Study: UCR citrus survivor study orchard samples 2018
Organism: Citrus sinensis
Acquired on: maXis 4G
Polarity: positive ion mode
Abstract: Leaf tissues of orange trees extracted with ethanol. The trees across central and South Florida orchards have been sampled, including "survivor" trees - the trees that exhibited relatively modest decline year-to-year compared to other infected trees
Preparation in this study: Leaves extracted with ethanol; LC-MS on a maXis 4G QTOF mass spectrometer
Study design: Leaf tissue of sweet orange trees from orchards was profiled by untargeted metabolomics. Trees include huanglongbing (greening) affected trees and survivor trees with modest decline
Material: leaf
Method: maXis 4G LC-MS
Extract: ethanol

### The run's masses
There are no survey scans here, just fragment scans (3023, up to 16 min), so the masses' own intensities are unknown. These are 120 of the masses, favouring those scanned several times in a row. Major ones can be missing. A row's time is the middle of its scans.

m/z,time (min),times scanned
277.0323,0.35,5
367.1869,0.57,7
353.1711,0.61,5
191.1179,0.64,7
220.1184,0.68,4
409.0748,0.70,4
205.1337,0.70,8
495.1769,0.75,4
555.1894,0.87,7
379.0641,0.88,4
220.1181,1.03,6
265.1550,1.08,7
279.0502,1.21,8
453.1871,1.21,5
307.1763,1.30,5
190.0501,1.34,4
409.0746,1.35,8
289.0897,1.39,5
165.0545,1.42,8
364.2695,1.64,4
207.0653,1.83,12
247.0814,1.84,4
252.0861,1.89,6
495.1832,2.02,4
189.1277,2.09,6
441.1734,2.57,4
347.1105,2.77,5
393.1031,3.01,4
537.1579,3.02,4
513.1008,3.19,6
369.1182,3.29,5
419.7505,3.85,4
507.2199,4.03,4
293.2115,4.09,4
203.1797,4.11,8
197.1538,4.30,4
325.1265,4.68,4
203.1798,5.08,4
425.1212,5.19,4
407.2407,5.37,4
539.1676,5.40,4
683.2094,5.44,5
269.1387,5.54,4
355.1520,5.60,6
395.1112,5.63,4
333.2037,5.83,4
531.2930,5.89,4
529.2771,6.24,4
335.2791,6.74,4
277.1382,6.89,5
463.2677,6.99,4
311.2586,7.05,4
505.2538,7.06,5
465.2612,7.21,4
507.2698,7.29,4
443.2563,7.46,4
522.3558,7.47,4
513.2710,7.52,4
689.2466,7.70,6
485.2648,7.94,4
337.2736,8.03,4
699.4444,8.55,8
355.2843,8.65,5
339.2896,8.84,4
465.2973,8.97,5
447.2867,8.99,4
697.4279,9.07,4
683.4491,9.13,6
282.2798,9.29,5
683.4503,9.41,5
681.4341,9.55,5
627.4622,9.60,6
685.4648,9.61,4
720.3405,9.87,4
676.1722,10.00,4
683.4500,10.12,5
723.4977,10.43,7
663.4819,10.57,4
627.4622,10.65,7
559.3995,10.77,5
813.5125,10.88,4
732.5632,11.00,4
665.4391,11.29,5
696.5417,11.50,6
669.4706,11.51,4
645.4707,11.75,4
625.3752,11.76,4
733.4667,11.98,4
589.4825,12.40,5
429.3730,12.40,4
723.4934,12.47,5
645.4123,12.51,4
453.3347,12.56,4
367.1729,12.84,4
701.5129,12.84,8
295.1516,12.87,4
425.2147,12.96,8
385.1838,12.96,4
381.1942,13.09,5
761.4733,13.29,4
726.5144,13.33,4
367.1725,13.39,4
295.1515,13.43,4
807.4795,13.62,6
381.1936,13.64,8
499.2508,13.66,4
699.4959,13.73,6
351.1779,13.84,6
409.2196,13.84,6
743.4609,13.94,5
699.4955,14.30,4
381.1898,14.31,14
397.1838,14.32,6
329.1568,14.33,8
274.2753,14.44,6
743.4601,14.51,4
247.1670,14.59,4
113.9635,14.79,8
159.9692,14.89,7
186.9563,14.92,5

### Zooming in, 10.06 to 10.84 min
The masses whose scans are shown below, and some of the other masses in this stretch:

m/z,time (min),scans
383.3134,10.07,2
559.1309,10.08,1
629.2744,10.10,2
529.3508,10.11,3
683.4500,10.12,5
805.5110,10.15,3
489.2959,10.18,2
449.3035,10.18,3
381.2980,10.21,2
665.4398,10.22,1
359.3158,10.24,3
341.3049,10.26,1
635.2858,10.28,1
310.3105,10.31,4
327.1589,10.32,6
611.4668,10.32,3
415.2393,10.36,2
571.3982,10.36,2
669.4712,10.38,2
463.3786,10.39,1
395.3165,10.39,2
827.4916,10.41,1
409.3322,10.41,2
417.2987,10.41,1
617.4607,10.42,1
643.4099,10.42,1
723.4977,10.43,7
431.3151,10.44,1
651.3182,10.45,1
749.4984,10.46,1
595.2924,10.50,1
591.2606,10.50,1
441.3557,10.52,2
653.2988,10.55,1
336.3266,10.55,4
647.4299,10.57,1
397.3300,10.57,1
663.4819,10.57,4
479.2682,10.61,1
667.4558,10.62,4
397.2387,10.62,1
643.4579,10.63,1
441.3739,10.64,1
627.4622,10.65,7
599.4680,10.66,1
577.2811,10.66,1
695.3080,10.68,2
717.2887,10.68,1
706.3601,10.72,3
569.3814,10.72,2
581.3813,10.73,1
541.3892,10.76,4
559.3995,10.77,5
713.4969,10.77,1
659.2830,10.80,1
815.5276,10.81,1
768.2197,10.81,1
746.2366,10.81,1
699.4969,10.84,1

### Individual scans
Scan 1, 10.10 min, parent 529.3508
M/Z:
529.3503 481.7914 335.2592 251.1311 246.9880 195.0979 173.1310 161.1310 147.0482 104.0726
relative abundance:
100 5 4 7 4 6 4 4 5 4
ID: Tentative composition C30H50NaO6+. This scan alone may not settle the call.

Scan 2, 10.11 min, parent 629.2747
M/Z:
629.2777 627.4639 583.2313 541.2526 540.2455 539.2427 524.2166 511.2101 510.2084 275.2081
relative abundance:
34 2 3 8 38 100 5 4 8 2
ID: Ion C36H38N4NaO5+, likely [M+Na]+ of C36H38N4O5; structure open. (p = 0.72)

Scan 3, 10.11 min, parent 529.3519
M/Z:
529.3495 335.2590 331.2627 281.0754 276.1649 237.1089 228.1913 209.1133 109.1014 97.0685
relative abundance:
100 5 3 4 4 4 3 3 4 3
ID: Tentative composition C30H50NaO6+. This scan alone may not settle the call.

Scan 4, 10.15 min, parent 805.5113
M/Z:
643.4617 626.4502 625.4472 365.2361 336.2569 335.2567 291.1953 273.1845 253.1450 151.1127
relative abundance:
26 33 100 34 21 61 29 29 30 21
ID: Losses from the precursor: C6H12O6 to 625.4472. Formula: undetermined. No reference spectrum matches.

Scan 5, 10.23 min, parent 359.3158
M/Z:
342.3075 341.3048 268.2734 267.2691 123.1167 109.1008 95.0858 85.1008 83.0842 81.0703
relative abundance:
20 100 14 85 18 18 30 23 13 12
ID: Tentative: MG 18:0 (C21H42O4, [M+H]+). Branching and the place of the chain on the backbone are not determined. Belongs to monoacylglycerol.
Peak formulas, by exact mass: 81.0703 C6H9+; 85.1008 C6H13+; 95.0858 C7H11+; 109.1008 C8H13+; 123.1167 C9H15+; 267.2691 C18H35O+ (loss of C3H8O3); 341.3048 C21H41O3+ (loss of H2O)

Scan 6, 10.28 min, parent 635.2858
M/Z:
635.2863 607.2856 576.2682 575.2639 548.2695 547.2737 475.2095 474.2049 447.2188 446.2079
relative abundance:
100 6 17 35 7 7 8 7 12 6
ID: Ion C37H39N4O6+, likely [M+H]+ of C37H38N4O6; structure open. (p = 0.91). Class: Tetrapyrroles and derivatives.
Peak formulas, by exact mass: 446.2079 C26H28N3O4+; 447.2188 C29H27N4O+; 547.2737 C36H37NO4+•; 575.2639 C35H35N4O4+ (loss of C2H4O2); 635.2863 C37H39N4O6+ (precursor)

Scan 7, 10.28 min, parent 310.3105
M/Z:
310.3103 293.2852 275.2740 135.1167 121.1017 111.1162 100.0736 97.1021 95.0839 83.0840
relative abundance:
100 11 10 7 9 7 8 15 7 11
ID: Probably FA 20:1 amide, C20H39NO, as [M+H]+.

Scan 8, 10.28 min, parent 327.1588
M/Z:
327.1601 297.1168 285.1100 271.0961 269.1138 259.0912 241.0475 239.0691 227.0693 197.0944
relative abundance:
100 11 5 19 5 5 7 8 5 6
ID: Composition C20H23O4+; not identified further. This scan alone may not settle the call.

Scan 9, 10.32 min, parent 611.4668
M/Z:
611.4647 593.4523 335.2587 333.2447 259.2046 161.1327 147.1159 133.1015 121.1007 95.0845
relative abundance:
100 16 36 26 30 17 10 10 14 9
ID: Tentative composition C39H63O5+.
Peak formulas, by exact mass: 121.1007 C9H13+; 133.1015 C10H13+; 147.1159 C11H15+; 161.1327 C12H17+; 259.2046 C18H27O+; 335.2587 C21H35O3+; 611.4647 C39H63O5+ (precursor)

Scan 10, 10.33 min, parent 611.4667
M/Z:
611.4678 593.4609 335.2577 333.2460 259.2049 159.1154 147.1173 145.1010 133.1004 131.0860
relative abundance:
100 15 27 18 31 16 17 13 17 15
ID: Composition C39H63O5+; not identified further. (p = 0.99).
Peak formulas, by exact mass: 131.0860 C10H11+; 133.1004 C10H13+; 145.1010 C11H13+; 147.1173 C11H15+; 259.2049 C18H27O+; 335.2577 C21H35O3+; 611.4678 C39H63O5+ (precursor)

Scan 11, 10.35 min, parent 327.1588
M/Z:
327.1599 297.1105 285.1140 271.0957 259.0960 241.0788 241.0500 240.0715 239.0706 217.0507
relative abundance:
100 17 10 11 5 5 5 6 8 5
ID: Ion C20H23O4+, likely [M+H]+ of C20H22O4; structure open.

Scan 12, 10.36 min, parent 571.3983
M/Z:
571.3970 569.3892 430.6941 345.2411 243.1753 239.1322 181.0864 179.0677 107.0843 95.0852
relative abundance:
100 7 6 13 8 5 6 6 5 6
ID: Fragments with one fitting formula: 95.0852 C7H11+. Formula: undetermined. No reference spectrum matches.

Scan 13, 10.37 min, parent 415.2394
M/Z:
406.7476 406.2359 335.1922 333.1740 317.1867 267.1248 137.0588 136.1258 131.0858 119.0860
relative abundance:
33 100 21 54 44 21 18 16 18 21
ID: Fragments with one fitting formula: 131.0858 C10H11+, 119.0860 C9H11+. Formula: undetermined. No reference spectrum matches.

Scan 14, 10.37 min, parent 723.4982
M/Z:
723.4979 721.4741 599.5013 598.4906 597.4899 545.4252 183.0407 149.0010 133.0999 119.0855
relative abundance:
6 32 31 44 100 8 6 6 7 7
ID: Ion C41H72O8P+, likely [M+H]+ of C41H71O8P; structure open. (p = 0.87). Class: Glycerophospholipids.
Peak formulas, by exact mass: 119.0855 C9H11+; 183.0407 C5H12O5P+; 597.4899 C39H65O4+; 599.5013 C39H67O4+; 723.4979 C41H72O8P+ (precursor)

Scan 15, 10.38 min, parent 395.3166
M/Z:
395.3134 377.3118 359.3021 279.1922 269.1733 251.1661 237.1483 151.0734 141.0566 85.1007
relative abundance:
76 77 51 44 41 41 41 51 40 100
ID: Tentative composition C24H43O4+. This scan alone may not settle the call.

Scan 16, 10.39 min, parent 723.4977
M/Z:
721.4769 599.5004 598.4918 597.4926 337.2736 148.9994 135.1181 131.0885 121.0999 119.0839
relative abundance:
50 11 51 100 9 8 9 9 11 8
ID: Tentative composition C41H72O8P+. This scan alone may not settle the call.

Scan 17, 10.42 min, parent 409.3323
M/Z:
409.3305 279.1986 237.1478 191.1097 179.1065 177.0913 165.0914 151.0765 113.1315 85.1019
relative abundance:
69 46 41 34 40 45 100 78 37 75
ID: Tentative composition C25H45O4+. This scan alone may not settle the call.

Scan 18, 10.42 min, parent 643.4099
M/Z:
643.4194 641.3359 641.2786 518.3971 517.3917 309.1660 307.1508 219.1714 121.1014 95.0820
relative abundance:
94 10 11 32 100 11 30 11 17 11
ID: Fragments with one fitting formula: 121.1014 C9H13+. Formula: undetermined. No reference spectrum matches.

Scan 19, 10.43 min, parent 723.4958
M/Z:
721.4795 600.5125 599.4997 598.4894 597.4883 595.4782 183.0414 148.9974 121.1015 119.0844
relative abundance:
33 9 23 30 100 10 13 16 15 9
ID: Ion C41H72O8P+, likely [M+H]+ of C41H71O8P; structure open. (p = 0.87). Class: Glycerophospholipids.
Peak formulas, by exact mass: 121.1015 C9H13+; 183.0414 C5H12O5P+; 597.4883 C39H65O4+

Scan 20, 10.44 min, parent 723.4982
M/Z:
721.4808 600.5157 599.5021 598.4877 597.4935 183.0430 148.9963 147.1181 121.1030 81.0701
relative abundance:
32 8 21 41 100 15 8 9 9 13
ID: Composition C41H72O8P+; not identified further. This scan alone may not settle the call.

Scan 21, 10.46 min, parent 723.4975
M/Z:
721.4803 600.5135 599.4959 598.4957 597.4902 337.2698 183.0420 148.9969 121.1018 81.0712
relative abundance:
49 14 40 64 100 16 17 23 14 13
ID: Ion C41H72O8P+, likely [M+H]+ of C41H71O8P; structure open.

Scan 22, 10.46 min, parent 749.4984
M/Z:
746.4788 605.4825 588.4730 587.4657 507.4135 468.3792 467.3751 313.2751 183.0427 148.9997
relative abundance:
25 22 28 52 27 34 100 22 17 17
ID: Formula: undetermined. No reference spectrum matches.

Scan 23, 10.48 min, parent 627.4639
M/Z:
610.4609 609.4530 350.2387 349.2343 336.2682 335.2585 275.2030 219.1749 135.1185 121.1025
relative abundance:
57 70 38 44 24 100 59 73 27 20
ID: Tentative composition C39H63O6+. This scan alone may not settle the call.

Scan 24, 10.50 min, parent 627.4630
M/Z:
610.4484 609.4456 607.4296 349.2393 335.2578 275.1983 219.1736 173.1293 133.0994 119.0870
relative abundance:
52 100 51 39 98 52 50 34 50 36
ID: Tentative composition C39H63O6+. This scan alone may not settle the call.

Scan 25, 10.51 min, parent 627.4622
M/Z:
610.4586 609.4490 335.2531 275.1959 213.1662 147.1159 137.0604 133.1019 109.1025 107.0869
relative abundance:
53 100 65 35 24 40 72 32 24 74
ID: Composition C39H63O6+; not identified further.

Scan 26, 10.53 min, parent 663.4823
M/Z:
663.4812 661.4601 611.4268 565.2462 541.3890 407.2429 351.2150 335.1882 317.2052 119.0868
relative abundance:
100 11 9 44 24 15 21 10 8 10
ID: Tentative composition C37H68NaO8+. This scan alone may not settle the call.

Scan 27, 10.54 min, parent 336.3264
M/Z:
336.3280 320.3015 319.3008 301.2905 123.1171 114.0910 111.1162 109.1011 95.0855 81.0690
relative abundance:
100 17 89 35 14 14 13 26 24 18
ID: Losses from the precursor: NH3 to 319.3008. Fragments with one fitting formula: 123.1171 C9H15+, 114.0910 C6H12NO+, 111.1162 C8H15+, 109.1011 C8H13+, 95.0855 C7H11+. Formula: undetermined. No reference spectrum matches.

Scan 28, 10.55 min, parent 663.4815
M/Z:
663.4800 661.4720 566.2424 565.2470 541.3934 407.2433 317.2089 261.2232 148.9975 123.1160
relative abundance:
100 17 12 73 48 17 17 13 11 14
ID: Tentative composition C37H68NaO8+. This scan alone may not settle the call.

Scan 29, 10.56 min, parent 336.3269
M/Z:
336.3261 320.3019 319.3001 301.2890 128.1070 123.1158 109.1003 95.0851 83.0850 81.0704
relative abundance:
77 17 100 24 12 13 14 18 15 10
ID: Tentatively the lipid FA 22:2 amide (C22H41NO, [M+H]+). (p = 0.60).
Peak formulas, by exact mass: 81.0704 C6H9+; 83.0850 C6H11+; 95.0851 C7H11+; 109.1003 C8H13+; 123.1158 C9H15+; 128.1070 C7H14NO+; 301.2890 C22H37+ (loss of H2O + NH3); 319.3001 C22H39O+ (loss of NH3); 336.3261 C22H42NO+ (precursor)

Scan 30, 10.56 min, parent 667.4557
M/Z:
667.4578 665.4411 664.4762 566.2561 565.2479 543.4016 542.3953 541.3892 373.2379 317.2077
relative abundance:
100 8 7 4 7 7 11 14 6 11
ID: Tentative composition C39H64NaO7+. This scan alone may not settle the call.

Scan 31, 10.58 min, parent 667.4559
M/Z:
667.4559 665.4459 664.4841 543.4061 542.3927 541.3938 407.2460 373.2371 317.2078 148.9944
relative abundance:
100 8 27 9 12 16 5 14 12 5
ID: Tentative composition C39H64NaO7+. This scan alone may not settle the call.

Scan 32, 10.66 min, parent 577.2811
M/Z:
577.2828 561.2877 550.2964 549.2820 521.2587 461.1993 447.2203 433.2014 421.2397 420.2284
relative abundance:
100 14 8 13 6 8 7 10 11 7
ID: Tentative composition C35H37N4O4+. This ion alone may not settle the call. (p = 0.58).
Peak formulas, by exact mass: 420.2284 C25H30N3O3+; 433.2014 C28H25N4O+; 447.2203 C31H29NO2+•; 461.1993 C34H25N2+; 577.2828 C35H37N4O4+ (precursor)

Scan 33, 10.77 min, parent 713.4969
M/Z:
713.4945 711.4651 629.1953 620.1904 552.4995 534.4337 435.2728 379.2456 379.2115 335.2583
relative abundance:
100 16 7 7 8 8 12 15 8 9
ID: Formula: undetermined. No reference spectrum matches.

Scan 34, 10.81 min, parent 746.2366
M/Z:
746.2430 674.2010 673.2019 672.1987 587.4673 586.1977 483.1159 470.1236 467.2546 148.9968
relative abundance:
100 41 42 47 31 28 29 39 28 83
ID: Formula: undetermined. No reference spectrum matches.

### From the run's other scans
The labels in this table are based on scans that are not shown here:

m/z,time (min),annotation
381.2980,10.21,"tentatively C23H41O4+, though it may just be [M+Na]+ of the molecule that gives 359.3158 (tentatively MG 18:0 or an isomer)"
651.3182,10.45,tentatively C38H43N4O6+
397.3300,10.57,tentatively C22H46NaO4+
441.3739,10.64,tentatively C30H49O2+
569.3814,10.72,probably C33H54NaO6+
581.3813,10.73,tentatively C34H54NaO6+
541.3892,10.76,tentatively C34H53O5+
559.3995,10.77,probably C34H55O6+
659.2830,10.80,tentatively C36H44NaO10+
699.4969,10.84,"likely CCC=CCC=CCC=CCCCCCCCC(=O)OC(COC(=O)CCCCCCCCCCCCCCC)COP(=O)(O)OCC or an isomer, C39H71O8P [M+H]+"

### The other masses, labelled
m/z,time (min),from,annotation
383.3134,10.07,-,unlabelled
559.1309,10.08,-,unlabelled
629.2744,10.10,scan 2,probably C36H38N4O5 [M+Na]+
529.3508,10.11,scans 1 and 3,tentatively C30H50NaO6+
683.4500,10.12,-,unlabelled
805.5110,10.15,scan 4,unlabelled
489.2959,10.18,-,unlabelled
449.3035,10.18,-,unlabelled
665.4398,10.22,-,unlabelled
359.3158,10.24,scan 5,"tentatively MG 18:0 or an isomer, C21H42O4 [M+H]+"
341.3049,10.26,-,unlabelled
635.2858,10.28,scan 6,probably C37H38N4O6 [M+H]+
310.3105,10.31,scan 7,"likely FA 20:1 amide, C20H39NO [M+H]+"
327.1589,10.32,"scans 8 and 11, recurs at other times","probably C20H22O4 [M+H]+ (perhaps background, or a peak's tail)"
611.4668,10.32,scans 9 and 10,tentatively C39H63O5+
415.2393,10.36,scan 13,unlabelled
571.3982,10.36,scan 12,unlabelled
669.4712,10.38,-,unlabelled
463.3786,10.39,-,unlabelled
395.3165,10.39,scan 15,tentatively C24H43O4+
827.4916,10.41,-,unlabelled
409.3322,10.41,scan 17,tentatively C25H45O4+
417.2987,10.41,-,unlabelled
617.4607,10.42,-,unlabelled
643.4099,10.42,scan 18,unlabelled
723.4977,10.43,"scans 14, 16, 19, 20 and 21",probably C41H71O8P [M+H]+
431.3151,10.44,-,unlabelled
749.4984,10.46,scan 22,unlabelled
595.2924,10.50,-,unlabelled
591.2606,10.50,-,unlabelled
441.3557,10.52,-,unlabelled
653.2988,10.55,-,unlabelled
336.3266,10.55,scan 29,"tentatively FA 22:2 amide, C22H41NO [M+H]+, usually a lab contaminant"
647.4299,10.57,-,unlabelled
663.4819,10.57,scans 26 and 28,tentatively C37H68NaO8+
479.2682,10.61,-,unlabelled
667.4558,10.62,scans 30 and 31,tentatively C39H64NaO7+
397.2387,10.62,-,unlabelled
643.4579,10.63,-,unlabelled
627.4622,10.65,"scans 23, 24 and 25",tentatively C39H63O6+
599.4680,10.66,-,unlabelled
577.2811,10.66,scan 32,tentatively C35H37N4O4+
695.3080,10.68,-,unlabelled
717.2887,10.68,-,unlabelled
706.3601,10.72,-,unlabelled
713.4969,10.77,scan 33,unlabelled
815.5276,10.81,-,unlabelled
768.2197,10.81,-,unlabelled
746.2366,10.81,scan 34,unlabelled